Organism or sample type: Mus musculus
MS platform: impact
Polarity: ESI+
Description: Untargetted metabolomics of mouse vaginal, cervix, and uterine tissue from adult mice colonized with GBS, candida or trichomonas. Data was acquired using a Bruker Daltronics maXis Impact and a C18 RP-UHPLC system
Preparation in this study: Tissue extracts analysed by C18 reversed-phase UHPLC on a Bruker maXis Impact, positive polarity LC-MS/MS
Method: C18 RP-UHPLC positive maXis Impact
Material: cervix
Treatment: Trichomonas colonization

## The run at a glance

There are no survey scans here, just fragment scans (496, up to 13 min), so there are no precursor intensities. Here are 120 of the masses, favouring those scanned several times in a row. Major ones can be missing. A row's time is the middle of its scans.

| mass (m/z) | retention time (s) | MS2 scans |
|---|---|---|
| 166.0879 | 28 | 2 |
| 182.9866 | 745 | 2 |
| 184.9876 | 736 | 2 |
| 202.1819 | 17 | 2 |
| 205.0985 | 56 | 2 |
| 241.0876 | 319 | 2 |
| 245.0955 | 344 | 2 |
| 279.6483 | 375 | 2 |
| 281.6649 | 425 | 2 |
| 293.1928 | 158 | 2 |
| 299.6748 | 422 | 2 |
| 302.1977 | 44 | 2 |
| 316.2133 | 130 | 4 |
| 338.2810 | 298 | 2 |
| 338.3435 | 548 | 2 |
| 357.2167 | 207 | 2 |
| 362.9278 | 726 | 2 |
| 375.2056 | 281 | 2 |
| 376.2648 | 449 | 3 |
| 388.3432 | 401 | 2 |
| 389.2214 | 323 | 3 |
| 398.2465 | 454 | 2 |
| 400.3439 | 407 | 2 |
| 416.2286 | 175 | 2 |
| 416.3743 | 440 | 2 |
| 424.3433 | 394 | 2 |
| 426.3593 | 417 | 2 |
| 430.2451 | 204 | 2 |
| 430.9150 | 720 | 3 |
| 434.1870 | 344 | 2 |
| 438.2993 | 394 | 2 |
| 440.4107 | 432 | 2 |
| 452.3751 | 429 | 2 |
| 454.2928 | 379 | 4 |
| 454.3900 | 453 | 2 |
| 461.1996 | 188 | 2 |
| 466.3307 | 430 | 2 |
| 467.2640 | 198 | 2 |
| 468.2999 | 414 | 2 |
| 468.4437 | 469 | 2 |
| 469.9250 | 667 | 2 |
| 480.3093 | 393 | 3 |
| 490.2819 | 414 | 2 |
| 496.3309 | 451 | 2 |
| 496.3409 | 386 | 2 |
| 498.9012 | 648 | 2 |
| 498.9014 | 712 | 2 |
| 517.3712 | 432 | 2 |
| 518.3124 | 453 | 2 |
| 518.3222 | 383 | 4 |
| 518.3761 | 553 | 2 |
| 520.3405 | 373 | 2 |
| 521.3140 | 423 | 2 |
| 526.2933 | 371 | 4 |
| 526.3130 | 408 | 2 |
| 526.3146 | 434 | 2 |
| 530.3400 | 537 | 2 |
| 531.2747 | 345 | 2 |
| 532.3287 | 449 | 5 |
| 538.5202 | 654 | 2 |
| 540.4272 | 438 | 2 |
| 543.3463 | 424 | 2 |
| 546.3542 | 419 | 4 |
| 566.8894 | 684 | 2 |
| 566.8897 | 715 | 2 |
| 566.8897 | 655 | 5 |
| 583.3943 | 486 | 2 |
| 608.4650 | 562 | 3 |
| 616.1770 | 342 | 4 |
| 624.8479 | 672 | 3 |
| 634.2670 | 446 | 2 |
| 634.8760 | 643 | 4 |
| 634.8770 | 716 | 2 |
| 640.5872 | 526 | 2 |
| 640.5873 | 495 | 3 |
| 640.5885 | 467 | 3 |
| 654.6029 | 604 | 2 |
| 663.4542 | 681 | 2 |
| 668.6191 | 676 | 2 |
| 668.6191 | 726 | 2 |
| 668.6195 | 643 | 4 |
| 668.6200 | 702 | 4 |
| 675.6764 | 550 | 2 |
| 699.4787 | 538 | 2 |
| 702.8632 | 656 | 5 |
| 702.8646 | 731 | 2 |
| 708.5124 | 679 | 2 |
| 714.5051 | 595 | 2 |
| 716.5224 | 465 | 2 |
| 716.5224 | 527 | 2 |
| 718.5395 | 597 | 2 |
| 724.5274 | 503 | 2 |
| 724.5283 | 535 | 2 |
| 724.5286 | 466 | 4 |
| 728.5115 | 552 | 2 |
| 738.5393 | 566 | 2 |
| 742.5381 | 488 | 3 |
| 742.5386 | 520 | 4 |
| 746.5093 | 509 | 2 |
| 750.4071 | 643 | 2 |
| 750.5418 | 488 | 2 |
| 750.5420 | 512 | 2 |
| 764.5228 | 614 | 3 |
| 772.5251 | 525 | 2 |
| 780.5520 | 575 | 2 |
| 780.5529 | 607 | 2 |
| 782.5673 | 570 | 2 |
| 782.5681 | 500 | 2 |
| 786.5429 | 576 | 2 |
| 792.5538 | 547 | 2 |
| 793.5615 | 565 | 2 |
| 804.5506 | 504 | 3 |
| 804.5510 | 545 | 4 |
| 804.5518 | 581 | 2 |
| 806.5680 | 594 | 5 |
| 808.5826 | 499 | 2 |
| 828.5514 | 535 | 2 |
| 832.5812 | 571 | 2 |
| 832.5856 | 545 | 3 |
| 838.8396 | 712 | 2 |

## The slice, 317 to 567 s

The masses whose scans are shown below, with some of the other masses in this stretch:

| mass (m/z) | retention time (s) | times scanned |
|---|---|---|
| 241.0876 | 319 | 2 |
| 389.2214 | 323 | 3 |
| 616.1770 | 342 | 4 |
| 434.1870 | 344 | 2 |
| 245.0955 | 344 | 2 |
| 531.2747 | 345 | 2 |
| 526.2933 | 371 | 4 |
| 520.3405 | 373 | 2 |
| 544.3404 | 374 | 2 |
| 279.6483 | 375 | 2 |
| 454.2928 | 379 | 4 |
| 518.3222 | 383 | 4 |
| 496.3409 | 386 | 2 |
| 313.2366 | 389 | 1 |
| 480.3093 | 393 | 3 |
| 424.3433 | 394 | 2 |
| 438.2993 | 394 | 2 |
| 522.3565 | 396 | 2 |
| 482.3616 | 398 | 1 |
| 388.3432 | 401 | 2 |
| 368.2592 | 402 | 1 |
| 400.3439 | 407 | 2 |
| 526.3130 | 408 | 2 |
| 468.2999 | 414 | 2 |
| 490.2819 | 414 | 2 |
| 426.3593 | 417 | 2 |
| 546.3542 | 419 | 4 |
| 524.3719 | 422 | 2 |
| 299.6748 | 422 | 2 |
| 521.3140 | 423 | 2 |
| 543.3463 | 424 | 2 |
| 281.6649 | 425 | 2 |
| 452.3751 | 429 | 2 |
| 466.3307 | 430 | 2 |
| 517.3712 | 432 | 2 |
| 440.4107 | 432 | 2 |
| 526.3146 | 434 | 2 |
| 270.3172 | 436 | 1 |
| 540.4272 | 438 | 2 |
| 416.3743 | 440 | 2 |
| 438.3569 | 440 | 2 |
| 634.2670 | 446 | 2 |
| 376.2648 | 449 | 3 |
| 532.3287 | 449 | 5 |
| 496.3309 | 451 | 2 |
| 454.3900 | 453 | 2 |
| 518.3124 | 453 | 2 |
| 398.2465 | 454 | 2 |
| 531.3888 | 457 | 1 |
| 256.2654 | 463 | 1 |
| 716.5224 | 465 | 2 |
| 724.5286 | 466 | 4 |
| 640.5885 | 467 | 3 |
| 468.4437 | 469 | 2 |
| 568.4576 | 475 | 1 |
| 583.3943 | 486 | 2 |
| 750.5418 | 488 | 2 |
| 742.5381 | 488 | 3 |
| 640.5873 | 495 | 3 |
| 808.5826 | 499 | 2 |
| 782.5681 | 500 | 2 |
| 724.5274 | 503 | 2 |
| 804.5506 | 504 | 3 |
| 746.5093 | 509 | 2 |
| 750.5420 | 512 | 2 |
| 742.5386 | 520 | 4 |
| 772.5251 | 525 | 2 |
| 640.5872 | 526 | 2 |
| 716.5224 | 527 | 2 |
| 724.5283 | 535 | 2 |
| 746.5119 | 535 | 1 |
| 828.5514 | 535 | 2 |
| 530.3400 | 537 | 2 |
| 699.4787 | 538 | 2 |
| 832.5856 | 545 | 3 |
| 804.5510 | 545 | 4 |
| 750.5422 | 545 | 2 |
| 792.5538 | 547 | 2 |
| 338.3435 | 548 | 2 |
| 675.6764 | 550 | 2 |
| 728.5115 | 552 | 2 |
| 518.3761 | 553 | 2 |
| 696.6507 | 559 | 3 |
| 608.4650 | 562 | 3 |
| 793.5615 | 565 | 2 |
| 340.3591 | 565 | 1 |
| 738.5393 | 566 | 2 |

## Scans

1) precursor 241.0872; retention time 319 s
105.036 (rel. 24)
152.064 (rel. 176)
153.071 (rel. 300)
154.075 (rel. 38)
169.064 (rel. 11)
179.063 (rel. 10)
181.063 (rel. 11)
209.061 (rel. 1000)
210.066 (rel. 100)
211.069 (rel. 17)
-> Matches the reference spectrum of Methyl 2-benzoylbenzoate. Formula C15H12O3, ion [M+H]+, structure COC(=O)c1ccccc1C(=O)c1ccccc1. No standard was run, so an isomer is possible.
Peak formulas, by exact mass:
  209.061 C14H9O2+ loss of CH4O
  153.071 C12H9+ loss of C3H4O3
  105.036 C7H5O+ benzoyl

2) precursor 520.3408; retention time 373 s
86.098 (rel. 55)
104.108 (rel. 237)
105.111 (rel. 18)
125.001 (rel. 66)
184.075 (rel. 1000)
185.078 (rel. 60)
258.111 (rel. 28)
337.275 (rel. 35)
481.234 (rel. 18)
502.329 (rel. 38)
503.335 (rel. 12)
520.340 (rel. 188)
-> Level 3: LPC 18:2 | C26H50NO7P | [M+H]+. The chain is known only by its carbons and double bonds.
Peak formulas, by exact mass:
  520.340 precursor
  184.075 C5H15NO4P+
  125.001 C2H6O4P+
  104.108 C5H14NO+
  86.098 C5H12N+

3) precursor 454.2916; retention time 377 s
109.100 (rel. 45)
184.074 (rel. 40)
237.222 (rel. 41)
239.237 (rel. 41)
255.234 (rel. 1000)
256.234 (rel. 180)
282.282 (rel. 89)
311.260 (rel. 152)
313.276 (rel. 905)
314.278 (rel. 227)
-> LPE 16:0, C21H44NO7P, [M+H]+; lysophosphatidylethanolamine by its class-specific fragments.
Peak formulas, by exact mass:
  313.276 C19H37O3+
  311.260 C19H35O3+
  282.282 C18H36NO+
  255.234 C16H31O2+
  239.237 C16H31O+
  237.222 C16H29O+

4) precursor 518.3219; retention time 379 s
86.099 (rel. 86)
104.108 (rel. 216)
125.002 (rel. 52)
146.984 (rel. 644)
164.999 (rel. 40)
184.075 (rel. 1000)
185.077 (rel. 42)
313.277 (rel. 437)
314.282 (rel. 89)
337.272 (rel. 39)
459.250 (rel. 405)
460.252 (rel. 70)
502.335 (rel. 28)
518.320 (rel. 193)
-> The ion is C24H50NNaO7P+. Estimated probability 1.00.
Peak formulas, by exact mass:
  459.250 C21H41NaO7P+ loss of C3H9N
  313.277 C19H37O3+
  146.984 C2H5NaO4P+
  104.108 C5H14NO+
  86.099 C5H12N+

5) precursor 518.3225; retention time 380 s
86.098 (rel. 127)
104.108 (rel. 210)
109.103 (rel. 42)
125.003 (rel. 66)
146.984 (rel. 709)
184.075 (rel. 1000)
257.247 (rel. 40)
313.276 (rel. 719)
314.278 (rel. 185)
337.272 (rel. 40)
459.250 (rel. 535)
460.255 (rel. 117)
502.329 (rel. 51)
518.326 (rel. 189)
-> The ion is C24H50NNaO7P+. Estimated probability 1.00.
Peak formulas, by exact mass:
  518.326 precursor
  459.250 C21H41NaO7P+ loss of C3H9N
  313.276 C19H37O3+
  146.984 C2H5NaO4P+
  109.103 C8H13+
  104.108 C5H14NO+
  86.098 C5H12N+

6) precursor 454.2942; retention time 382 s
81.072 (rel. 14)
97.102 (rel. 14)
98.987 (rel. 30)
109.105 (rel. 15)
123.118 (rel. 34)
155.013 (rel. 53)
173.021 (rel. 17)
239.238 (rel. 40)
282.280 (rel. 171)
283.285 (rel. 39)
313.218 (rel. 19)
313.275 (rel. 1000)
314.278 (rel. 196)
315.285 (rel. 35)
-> [M+H]+ of LPE 16:0, C21H44NO7P (rule-based lipid annotation).
Peak formulas, by exact mass:
  313.275 C19H37O3+
  282.280 C18H36NO+

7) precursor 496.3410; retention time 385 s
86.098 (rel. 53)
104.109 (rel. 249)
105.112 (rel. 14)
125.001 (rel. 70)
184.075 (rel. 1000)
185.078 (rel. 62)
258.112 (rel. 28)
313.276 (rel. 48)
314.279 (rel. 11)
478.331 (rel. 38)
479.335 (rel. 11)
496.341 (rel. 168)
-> Lipid: LPC 16:0 (C24H50NO7P, [M+H]+).
Peak formulas, by exact mass:
  496.341 precursor
  313.276 C19H37O3+
  184.075 C5H15NO4P+
  125.001 C2H6O4P+
  104.109 C5H14NO+
  86.098 C5H12N+

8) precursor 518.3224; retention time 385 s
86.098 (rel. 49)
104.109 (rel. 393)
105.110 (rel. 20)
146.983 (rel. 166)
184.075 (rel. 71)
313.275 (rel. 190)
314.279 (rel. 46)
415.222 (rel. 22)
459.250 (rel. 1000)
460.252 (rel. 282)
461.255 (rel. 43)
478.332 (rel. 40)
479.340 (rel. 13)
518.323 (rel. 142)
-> Elutes with scan 7, and together they fit one molecule, C24H50NO7P, as [M+H]+ there and [M+Na]+ here. Tentative: LPC 16:0 (C24H50NO7P, [M+Na]+).
Peak formulas, by exact mass:
  518.323 precursor
  459.250 C21H41NaO7P+ loss of C3H9N
  415.222 C19H37NaO6P+
  313.275 C19H37O3+
  146.983 C2H5NaO4P+
  104.109 C5H14NO+
  86.098 C5H12N+

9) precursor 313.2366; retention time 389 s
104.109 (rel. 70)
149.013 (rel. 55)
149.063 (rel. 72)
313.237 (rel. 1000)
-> Ion formula probably C18H33O4+. Another ion of the same compound would help confirm this.

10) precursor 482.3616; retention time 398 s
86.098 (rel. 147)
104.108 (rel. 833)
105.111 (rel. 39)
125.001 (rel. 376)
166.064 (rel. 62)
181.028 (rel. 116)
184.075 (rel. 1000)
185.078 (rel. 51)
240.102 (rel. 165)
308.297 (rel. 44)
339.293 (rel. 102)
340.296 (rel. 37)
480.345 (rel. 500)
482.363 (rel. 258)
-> Likely the lipid LPC O-16:0 (C24H52NO6P, [M+H]+). Estimated probability 0.75.
Peak formulas, by exact mass:
  482.363 precursor
  339.293 C21H39O3+
  184.075 C5H15NO4P+
  181.028 C5H10O5P+
  166.064 C5H13NO3P+
  125.001 C2H6O4P+
  104.108 C5H14NO+
  86.098 C5H12N+

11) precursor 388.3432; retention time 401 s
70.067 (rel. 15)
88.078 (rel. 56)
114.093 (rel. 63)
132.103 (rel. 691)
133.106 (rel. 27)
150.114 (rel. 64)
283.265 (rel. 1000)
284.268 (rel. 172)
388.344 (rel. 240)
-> [M+H]+ of C22H45NO4; probably 2-[bis(2-hydroxyethyl)amino]ethyl hexadecanoate, CCCCCCCCCCCCCCCC(=O)OCCN(CCO)CCO or a near isomer. Estimated probability 0.71.
Peak formulas, by exact mass:
  388.344 precursor
  283.265 C18H35O2+
  150.114 C6H16NO3+
  132.103 C6H14NO2+
  114.093 C6H12NO+

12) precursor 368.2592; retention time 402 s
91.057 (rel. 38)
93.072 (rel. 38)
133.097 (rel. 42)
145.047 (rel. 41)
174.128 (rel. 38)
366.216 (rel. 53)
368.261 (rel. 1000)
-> Ion formula probably C24H34NO2+. This scan alone may not settle the call.

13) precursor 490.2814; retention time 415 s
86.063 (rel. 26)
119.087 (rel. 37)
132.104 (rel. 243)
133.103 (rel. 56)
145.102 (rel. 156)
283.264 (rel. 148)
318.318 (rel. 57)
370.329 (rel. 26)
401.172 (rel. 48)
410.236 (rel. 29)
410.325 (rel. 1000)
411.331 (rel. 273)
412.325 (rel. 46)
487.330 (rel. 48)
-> C22H45NNaO7S+; most likely C22H45NO7S as [M+Na]+. No structure assigned. Estimated probability 0.82.
Structure candidates for C22H45NO7S [M+Na]+, most likely first:
  CCCCCCCCCCCCCCCC(=O)OCCN(CCO)CCOS(=O)(=O)O (in silico) 0.20
  not listed 0.80
Peak formulas, by exact mass:
  410.325 C22H45NNaO4+ loss of SO3
  318.318 C20H41NNa+
  283.264 C18H35O2+
  145.102 C11H13+
  133.103 C10H13+
  132.104 C6H14NO2+

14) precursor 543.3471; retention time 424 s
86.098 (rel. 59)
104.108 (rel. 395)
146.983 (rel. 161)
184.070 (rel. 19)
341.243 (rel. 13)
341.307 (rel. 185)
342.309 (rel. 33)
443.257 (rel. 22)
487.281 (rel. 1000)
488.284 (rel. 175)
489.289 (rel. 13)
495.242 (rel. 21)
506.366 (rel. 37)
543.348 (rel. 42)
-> Low-mass fragments fit 104.108 C5H14NO+, 86.098 C5H12N+. Often a marker: 104.108 (choline); isomers are possible. Formula: undetermined. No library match.

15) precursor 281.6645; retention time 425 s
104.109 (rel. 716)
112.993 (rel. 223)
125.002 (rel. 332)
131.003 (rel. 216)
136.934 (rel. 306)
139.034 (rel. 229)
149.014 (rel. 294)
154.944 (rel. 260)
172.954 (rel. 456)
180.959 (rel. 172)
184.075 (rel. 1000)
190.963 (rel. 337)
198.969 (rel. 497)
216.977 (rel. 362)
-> Reads as inorganic or metal-containing ion. This scan alone may not settle the call. Estimated probability 0.74.

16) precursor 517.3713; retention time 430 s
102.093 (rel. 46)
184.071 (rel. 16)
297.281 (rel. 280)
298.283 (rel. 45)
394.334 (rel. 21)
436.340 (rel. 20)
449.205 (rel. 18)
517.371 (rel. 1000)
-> Ion formula probably C26H54NaO8+. Another ion of the same compound would help confirm this. Estimated probability 0.72.
Peak formulas, by exact mass:
  517.371 precursor
  297.281 C19H37O2+

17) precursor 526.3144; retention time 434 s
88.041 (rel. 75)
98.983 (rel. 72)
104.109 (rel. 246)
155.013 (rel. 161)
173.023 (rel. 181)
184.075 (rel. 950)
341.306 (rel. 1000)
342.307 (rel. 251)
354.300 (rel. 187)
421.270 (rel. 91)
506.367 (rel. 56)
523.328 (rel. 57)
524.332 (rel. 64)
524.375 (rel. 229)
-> Tentatively the lipid LPS 18:0 (C24H48NO9P, [M+H]+). Estimated probability 0.57.
Peak formulas, by exact mass:
  341.306 C21H41O3+
  184.075 C5H15NO4P+
  155.013 C3H8O5P+
  104.109 C5H14NO+
  88.041 C3H6NO2+

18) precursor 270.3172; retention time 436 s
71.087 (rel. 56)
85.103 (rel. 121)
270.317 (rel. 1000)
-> The ion is C18H40N+. Estimated probability 1.00.
Peak formulas, by exact mass:
  270.317 precursor
  85.103 C6H13+
  71.087 C5H11+

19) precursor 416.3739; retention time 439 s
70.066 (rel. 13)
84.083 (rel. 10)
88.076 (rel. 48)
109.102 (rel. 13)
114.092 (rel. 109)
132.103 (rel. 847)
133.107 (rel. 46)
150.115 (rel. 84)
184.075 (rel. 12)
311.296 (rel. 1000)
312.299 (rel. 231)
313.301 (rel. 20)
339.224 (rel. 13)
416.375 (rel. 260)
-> [M+H]+ of C24H49NO4; a weak lead is CCCCCCCCCCCCCCCCCC(=O)OCCN(CCO)CCO or something close to it. Estimated probability 0.63.
Peak formulas, by exact mass:
  416.375 precursor
  311.296 C20H39O2+
  150.115 C6H16NO3+
  132.103 C6H14NO2+
  114.092 C6H12NO+
  88.076 C4H10NO+

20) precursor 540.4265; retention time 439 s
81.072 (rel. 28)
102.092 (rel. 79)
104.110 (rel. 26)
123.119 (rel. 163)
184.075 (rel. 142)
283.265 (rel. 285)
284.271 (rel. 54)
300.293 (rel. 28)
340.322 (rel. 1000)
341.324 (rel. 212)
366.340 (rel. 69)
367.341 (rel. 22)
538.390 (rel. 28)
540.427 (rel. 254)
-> C31H58NO6+; most likely C31H57NO6 as [M+H]+. No structure assigned. Estimated probability 0.81.
Structure candidates for C31H57NO6 [M+H]+, most likely first:
  CCCCCCCCCCCCCCCC(=O)OCCN1C(C)(C)CC(OC(=O)CCC(=O)O)CC1(C)C (in silico) 0.23
  not listed 0.77
Peak formulas, by exact mass:
  540.427 precursor
  366.340 C23H44NO2+
  340.322 C21H42NO2+
  283.265 C18H35O2+
  123.119 C9H15+
  102.092 C5H12NO+

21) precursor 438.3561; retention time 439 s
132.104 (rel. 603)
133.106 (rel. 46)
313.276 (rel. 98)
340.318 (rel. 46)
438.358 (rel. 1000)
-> Appears at about the same time as scan 19, and together they fit one molecule, C24H49NO4, as [M+H]+ there and [M+Na]+ here. [M+Na]+ of C24H49NO4; a weak lead is CCCCCCCCCCCCCCCCCC(=O)OCCN(CCO)CCO or something close to it. Estimated probability 0.70.
Peak formulas, by exact mass:
  438.358 precursor
  313.276 C19H37O3+
  132.104 C6H14NO2+

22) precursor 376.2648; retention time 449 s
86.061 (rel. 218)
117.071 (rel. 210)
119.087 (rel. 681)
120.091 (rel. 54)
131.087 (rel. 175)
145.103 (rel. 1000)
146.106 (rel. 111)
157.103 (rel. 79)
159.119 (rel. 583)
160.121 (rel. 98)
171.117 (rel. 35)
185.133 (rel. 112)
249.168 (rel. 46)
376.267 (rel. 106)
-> Ion formula probably C26H34NO+. Estimated probability 0.58.
Peak formulas, by exact mass:
  376.267 precursor
  249.168 C19H21+
  185.133 C14H17+
  159.119 C12H15+
  157.103 C12H13+
  145.103 C11H13+
  131.087 C10H11+
  119.087 C9H11+
  117.071 C9H9+
  86.061 C4H8NO+

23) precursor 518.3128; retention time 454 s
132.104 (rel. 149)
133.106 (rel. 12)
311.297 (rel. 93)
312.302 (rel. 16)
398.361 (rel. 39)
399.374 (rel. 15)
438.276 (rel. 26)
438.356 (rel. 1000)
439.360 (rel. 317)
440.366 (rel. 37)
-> C24H49NNaO7S+; most likely C24H49NO7S as [M+Na]+. No structure assigned. Estimated probability 0.89.
Structure candidates for C24H49NO7S [M+Na]+, most likely first:
  CCCCCCCCCCCCCCCCCC(=O)OCCN(CCO)CCOS(=O)(=O)O (in silico) 0.21
  not listed 0.79
Peak formulas, by exact mass:
  438.356 C24H49NNaO4+ loss of SO3
  311.297 C20H39O2+
  132.104 C6H14NO2+

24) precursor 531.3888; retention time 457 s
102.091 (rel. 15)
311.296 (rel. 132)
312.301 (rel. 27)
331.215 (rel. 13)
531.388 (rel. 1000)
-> Ion formula probably C27H56NaO8+. Another ion of the same compound would help confirm this. Estimated probability 0.73.
Peak formulas, by exact mass:
  531.388 precursor
  331.215 C15H32NaO6+
  311.296 C20H39O2+

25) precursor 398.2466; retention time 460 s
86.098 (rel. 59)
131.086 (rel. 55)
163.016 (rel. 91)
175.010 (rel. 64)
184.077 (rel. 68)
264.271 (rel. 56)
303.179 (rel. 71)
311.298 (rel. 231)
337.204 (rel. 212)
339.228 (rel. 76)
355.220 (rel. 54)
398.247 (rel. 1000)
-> The ion is C26H33NNaO+. Another ion of the same compound would help confirm this.

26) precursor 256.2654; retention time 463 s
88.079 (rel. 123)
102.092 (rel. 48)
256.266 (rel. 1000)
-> The ion is C16H34NO+. This scan alone may not settle the call.

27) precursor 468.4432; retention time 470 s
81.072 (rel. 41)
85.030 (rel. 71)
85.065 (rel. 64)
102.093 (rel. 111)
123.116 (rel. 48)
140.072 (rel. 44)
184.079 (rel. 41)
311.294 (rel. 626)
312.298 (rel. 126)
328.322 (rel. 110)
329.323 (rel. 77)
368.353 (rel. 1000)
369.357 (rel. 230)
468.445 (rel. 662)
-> [M+H]+ of C29H57NO3; a weak lead is CCCCCCCCCCCCCCCCCC(=O)OCCN1C(C)(C)CC(O)CC1(C)C or something close to it. Estimated probability 0.62.
Peak formulas, by exact mass:
  468.445 precursor
  368.353 C23H46NO2+
  328.322 C20H42NO2+
  140.072 C7H10NO2+
  102.093 C5H12NO+
  85.065 C5H9O+
  85.030 C4H5O2+
  81.072 C6H9+

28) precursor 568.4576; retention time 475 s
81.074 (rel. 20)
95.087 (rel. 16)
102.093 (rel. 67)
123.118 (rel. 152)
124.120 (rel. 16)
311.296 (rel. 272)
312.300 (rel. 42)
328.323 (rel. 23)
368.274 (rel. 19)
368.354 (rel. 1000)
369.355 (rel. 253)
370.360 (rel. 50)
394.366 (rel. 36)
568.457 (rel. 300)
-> C33H62NO6+; most likely C33H61NO6 as [M+H]+. No structure assigned. Estimated probability 0.85.
Structure candidates for C33H61NO6 [M+H]+, most likely first:
  CCCCCCCCCCCCCCCCCC(=O)OCCN1C(C)(C)CC(OC(=O)CCC(=O)O)CC1(C)C (in silico) 0.21
  not listed 0.79
Peak formulas, by exact mass:
  568.457 precursor
  368.354 C23H46NO2+
  311.296 C20H39O2+
  123.118 C9H15+
  102.093 C5H12NO+

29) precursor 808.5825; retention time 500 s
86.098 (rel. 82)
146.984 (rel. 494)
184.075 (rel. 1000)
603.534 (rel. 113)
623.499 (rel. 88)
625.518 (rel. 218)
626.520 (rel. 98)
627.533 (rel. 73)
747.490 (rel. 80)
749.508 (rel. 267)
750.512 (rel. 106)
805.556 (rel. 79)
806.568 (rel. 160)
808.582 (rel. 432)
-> Low-mass fragments fit 86.098 C5H12N+. Formula: undetermined. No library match. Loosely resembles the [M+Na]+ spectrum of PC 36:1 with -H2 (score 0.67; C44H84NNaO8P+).

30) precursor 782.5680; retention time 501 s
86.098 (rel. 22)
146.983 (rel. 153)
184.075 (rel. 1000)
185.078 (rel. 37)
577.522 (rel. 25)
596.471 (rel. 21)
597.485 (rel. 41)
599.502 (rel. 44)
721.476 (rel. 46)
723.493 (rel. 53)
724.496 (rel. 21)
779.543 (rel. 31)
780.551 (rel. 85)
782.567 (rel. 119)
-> Ion formula probably C44H81NO8P+. Estimated probability 0.70. Likely class: Glycerophospholipids.
Peak formulas, by exact mass:
  184.075 C5H15NO4P+

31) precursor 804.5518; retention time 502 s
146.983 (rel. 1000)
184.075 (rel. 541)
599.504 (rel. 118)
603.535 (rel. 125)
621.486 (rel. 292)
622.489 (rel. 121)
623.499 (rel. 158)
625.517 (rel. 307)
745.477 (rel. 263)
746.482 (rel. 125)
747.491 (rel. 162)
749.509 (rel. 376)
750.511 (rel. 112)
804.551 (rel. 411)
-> Ion formula probably C44H80NNaO8P+. Estimated probability 0.51. Likely class: Glycerophospholipids.
Peak formulas, by exact mass:
  804.551 precursor
  146.983 C2H5NaO4P+

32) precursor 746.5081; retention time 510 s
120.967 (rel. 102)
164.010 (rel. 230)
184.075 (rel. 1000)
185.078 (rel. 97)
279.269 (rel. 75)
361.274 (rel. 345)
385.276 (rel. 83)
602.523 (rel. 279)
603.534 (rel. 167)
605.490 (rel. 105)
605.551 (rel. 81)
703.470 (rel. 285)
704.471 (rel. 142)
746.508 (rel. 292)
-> Ion formula probably C41H74NNaO7P+. Estimated probability 0.59.
Peak formulas, by exact mass:
  746.508 precursor
  703.470 C39H69NaO7P+ loss of C2H5N
  602.523 C38H68NO4+
  164.010 C2H8NNaO4P+

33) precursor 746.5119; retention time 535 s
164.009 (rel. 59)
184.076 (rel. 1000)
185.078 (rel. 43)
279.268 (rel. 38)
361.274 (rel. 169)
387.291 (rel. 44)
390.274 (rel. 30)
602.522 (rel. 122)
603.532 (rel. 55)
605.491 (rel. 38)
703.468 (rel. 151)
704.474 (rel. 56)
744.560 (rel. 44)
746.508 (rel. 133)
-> Ion formula probably C41H74NNaO7P+. Estimated probability 0.59.
Peak formulas, by exact mass:
  746.508 precursor
  704.474 C38H68NNaO7P+ loss of C3H6
  703.468 C39H69NaO7P+ loss of C2H5N
  361.274 C21H38NaO3+
  164.009 C2H8NNaO4P+

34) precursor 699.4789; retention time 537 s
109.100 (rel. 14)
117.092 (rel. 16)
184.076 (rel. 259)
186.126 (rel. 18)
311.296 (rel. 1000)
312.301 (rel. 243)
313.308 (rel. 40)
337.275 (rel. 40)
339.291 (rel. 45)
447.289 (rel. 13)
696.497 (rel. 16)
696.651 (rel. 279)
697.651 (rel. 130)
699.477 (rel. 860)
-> Ion formula probably C37H68N2O8P+.
Peak formulas, by exact mass:
  699.477 precursor
  339.291 C21H39O3+
  311.296 C20H39O2+
  184.076 C5H15NO4P+

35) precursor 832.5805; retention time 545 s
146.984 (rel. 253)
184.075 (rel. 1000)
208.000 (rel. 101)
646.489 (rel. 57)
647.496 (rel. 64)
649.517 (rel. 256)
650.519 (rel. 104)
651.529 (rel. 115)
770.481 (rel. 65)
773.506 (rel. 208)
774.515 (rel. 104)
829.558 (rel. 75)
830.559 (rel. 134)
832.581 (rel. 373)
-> Ion formula probably C48H83NO8P+. This scan alone may not settle the call. Estimated probability 0.52.
Peak formulas, by exact mass:
  774.515 C44H73NO8P+ loss of C4H10
  646.489 C35H69NO7P+
  184.075 C5H15NO4P+

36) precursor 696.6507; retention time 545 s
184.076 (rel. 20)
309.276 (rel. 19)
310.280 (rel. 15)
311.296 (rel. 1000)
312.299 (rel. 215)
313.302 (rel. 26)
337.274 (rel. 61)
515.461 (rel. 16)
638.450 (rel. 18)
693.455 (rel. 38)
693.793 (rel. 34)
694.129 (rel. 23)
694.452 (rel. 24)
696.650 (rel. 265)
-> Ion formula probably C43H86NO5+. Estimated probability 0.61.
Structure candidates for C43H86NO5 [M]+, most likely first:
  2-hydroxyethyl-methyl-bis(2-octadecanoyloxyethyl)azanium, CCCCCCCCCCCCCCCCCC(=O)OCC[N+](C)(CCO)CCOC(=O)CCCCCCCCCCCCCCCCC 0.48
  not listed 0.52
Peak formulas, by exact mass:
  696.650 precursor
  337.274 C21H37O3+
  311.296 C20H39O2+

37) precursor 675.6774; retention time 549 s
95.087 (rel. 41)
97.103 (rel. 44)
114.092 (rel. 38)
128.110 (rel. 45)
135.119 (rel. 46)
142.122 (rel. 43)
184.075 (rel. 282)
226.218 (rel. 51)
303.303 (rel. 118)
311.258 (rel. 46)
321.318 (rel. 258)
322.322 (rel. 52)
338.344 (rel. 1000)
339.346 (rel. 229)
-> Ion formula probably C44H87N2O2+. Estimated probability 0.85.
Peak formulas, by exact mass:
  338.344 C22H44NO+
  321.318 C22H41O+
  303.303 C17H39N2O2+
  226.218 C14H28NO+
  135.119 C10H15+
  128.110 C7H14NO+
  97.103 C7H13+
  95.087 C7H11+

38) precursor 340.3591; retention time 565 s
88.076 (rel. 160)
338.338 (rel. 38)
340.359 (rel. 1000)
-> C22H46NO+; most likely C22H45NO as [M+H]+. No structure assigned. This scan alone may not settle the call. Estimated probability 0.91.
Structure candidates for C22H45NO [M+H]+, most likely first:
  N-octadecylbutanamide, CCCCCCCCCCCCCCCCCCNC(=O)CCC 0.32
  4-octadecylmorpholine, CCCCCCCCCCCCCCCCCCN1CCOCC1 0.04
  Docosanamide, CCCCCCCCCCCCCCCCCCCCCC(N)=O 0.03
  2-methyl-N-octadecylpropanamide, CCCCCCCCCCCCCCCCCCNC(=O)C(C)C 0.03
  not listed 0.58
Peak formulas, by exact mass:
  340.359 precursor
  88.076 C4H10NO+

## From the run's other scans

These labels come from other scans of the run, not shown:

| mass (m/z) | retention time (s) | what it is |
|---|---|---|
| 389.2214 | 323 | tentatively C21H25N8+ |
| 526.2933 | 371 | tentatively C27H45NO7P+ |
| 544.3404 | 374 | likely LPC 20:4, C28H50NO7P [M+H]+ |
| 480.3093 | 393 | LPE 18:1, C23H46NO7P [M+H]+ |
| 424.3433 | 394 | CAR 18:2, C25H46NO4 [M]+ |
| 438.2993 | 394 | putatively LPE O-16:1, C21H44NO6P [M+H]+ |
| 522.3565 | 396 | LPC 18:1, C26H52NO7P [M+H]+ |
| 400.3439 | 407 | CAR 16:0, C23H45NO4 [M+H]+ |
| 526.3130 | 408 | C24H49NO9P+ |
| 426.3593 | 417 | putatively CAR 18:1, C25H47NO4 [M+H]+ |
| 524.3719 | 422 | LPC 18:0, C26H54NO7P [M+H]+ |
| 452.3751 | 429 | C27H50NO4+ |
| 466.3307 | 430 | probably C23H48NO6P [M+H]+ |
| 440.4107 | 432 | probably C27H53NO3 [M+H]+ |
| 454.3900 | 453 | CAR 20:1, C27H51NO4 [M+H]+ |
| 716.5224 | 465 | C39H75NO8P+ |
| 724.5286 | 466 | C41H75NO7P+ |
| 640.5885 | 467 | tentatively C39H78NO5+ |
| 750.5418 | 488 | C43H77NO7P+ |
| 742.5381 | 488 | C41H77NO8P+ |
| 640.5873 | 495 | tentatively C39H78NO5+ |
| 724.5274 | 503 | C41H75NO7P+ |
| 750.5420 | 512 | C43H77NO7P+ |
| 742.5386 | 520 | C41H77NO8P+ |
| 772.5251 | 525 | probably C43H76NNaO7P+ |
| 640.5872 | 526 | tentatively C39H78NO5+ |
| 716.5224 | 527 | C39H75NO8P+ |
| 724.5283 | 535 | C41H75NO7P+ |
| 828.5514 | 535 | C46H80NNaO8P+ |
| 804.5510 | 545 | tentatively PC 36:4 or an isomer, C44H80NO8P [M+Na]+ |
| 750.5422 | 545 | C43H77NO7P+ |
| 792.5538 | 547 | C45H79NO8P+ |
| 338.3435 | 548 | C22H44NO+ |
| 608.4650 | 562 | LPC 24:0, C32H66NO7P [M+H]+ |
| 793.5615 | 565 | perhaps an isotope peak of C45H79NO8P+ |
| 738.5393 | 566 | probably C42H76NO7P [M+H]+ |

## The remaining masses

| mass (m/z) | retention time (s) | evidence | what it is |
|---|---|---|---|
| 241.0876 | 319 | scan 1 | putatively Methyl 2-benzoylbenzoate, C15H12O3 [M+H]+, usually a lab contaminant |
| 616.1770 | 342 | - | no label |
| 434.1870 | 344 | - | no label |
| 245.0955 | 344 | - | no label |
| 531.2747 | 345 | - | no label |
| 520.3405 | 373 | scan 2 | LPC 18:2, C26H50NO7P [M+H]+ |
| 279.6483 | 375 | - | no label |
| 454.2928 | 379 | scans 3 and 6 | LPE 16:0, C21H44NO7P [M+H]+ |
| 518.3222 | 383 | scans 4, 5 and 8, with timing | probably [M+Na]+ of the molecule that gives 496.3409 (LPC 16:0) |
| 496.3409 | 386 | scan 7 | LPC 16:0, C24H50NO7P [M+H]+ |
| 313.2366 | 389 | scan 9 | tentatively C18H33O4+ |
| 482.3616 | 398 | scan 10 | likely LPC O-16:0, C24H52NO6P [M+H]+ |
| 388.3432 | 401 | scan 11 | likely 2-[bis(2-hydroxyethyl)amino]ethyl hexadecanoate or an isomer, C22H45NO4 [M+H]+, usually a lab contaminant |
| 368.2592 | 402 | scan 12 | tentatively C24H34NO2+ |
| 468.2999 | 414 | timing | probably [M+H]+ of the molecule that gives 490.2819 (C22H45NO7S) |
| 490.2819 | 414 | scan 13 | probably C22H45NO7S [M+Na]+ |
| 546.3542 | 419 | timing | probably [M+Na]+ of the molecule that gives 524.3719 (LPC 18:0) |
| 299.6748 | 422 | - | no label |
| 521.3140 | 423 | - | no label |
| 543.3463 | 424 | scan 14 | no label |
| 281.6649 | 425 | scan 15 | probably an inorganic or metal-containing ion |
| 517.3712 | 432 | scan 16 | tentatively C26H54NaO8+ |
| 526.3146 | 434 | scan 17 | tentatively LPS 18:0, C24H48NO9P [M+H]+ |
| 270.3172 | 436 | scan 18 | C18H40N+ |
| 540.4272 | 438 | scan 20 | probably C31H57NO6 [M+H]+ |
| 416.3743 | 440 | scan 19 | tentatively CCCCCCCCCCCCCCCCCC(=O)OCCN(CCO)CCO or an isomer, C24H49NO4 [M+H]+, usually a lab contaminant |
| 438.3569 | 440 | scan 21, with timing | probably [M+Na]+ of the molecule that gives 416.3743 (tentatively CCCCCCCCCCCCCCCCCC(=O)OCCN(CCO)CCO or an isomer), usually a lab contaminant |
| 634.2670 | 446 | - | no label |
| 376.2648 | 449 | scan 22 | tentatively C26H34NO+ |
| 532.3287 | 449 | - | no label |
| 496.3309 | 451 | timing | probably [M+H]+ of the molecule that gives 518.3124 (C24H49NO7S) |
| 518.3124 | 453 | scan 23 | probably C24H49NO7S [M+Na]+ |
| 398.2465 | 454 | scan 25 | probably C26H33NNaO+ |
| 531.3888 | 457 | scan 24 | tentatively C27H56NaO8+ |
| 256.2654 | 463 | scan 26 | probably C16H34NO+ |
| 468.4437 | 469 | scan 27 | tentatively CCCCCCCCCCCCCCCCCC(=O)OCCN1C(C)(C)CC(O)CC1(C)C or an isomer, C29H57NO3 [M+H]+, usually a lab contaminant |
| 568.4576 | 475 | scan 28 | probably C33H61NO6 [M+H]+ |
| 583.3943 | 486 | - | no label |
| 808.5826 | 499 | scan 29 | no label |
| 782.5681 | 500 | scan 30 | tentatively C44H81NO8P+ |
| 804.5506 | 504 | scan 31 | tentatively C44H80NNaO8P+ |
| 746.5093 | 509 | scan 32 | tentatively C41H74NNaO7P+ |
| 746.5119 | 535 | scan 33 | tentatively C41H74NNaO7P+ |
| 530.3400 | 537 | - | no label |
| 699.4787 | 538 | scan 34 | tentatively C37H68N2O8P+ |
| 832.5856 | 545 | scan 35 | tentatively C48H83NO8P+ |
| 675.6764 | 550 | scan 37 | tentatively C44H87N2O2+ |
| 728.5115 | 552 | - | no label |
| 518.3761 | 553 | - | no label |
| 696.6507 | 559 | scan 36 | tentatively C43H86NO5+ |
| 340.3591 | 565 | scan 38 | probably C22H45NO [M+H]+ |

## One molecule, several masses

- At 386 s, 2 masses probably come from one molecule, LPC 16:0 (C24H50NO7P): 496.3409 [M+H]+ and 518.3222 [M+Na]+.
- At 414 s, 2 masses probably come from one molecule, C22H45NO7S: 490.2819 [M+Na]+ and 468.2999 [M+H]+.
- At 422 s, 2 masses probably come from one molecule, LPC 18:0 (C26H54NO7P): 524.3719 [M+H]+ and 546.3542 [M+Na]+.
- At 440 s, 2 masses probably come from one molecule, tentatively CCCCCCCCCCCCCCCCCC(=O)OCCN(CCO)CCO or an isomer (C24H49NO4), usually a lab contaminant: 416.3743 [M+H]+ and 438.3569 [M+Na]+.
- At 453 s, 2 masses probably come from one molecule, C24H49NO7S: 518.3124 [M+Na]+ and 496.3309 [M+H]+.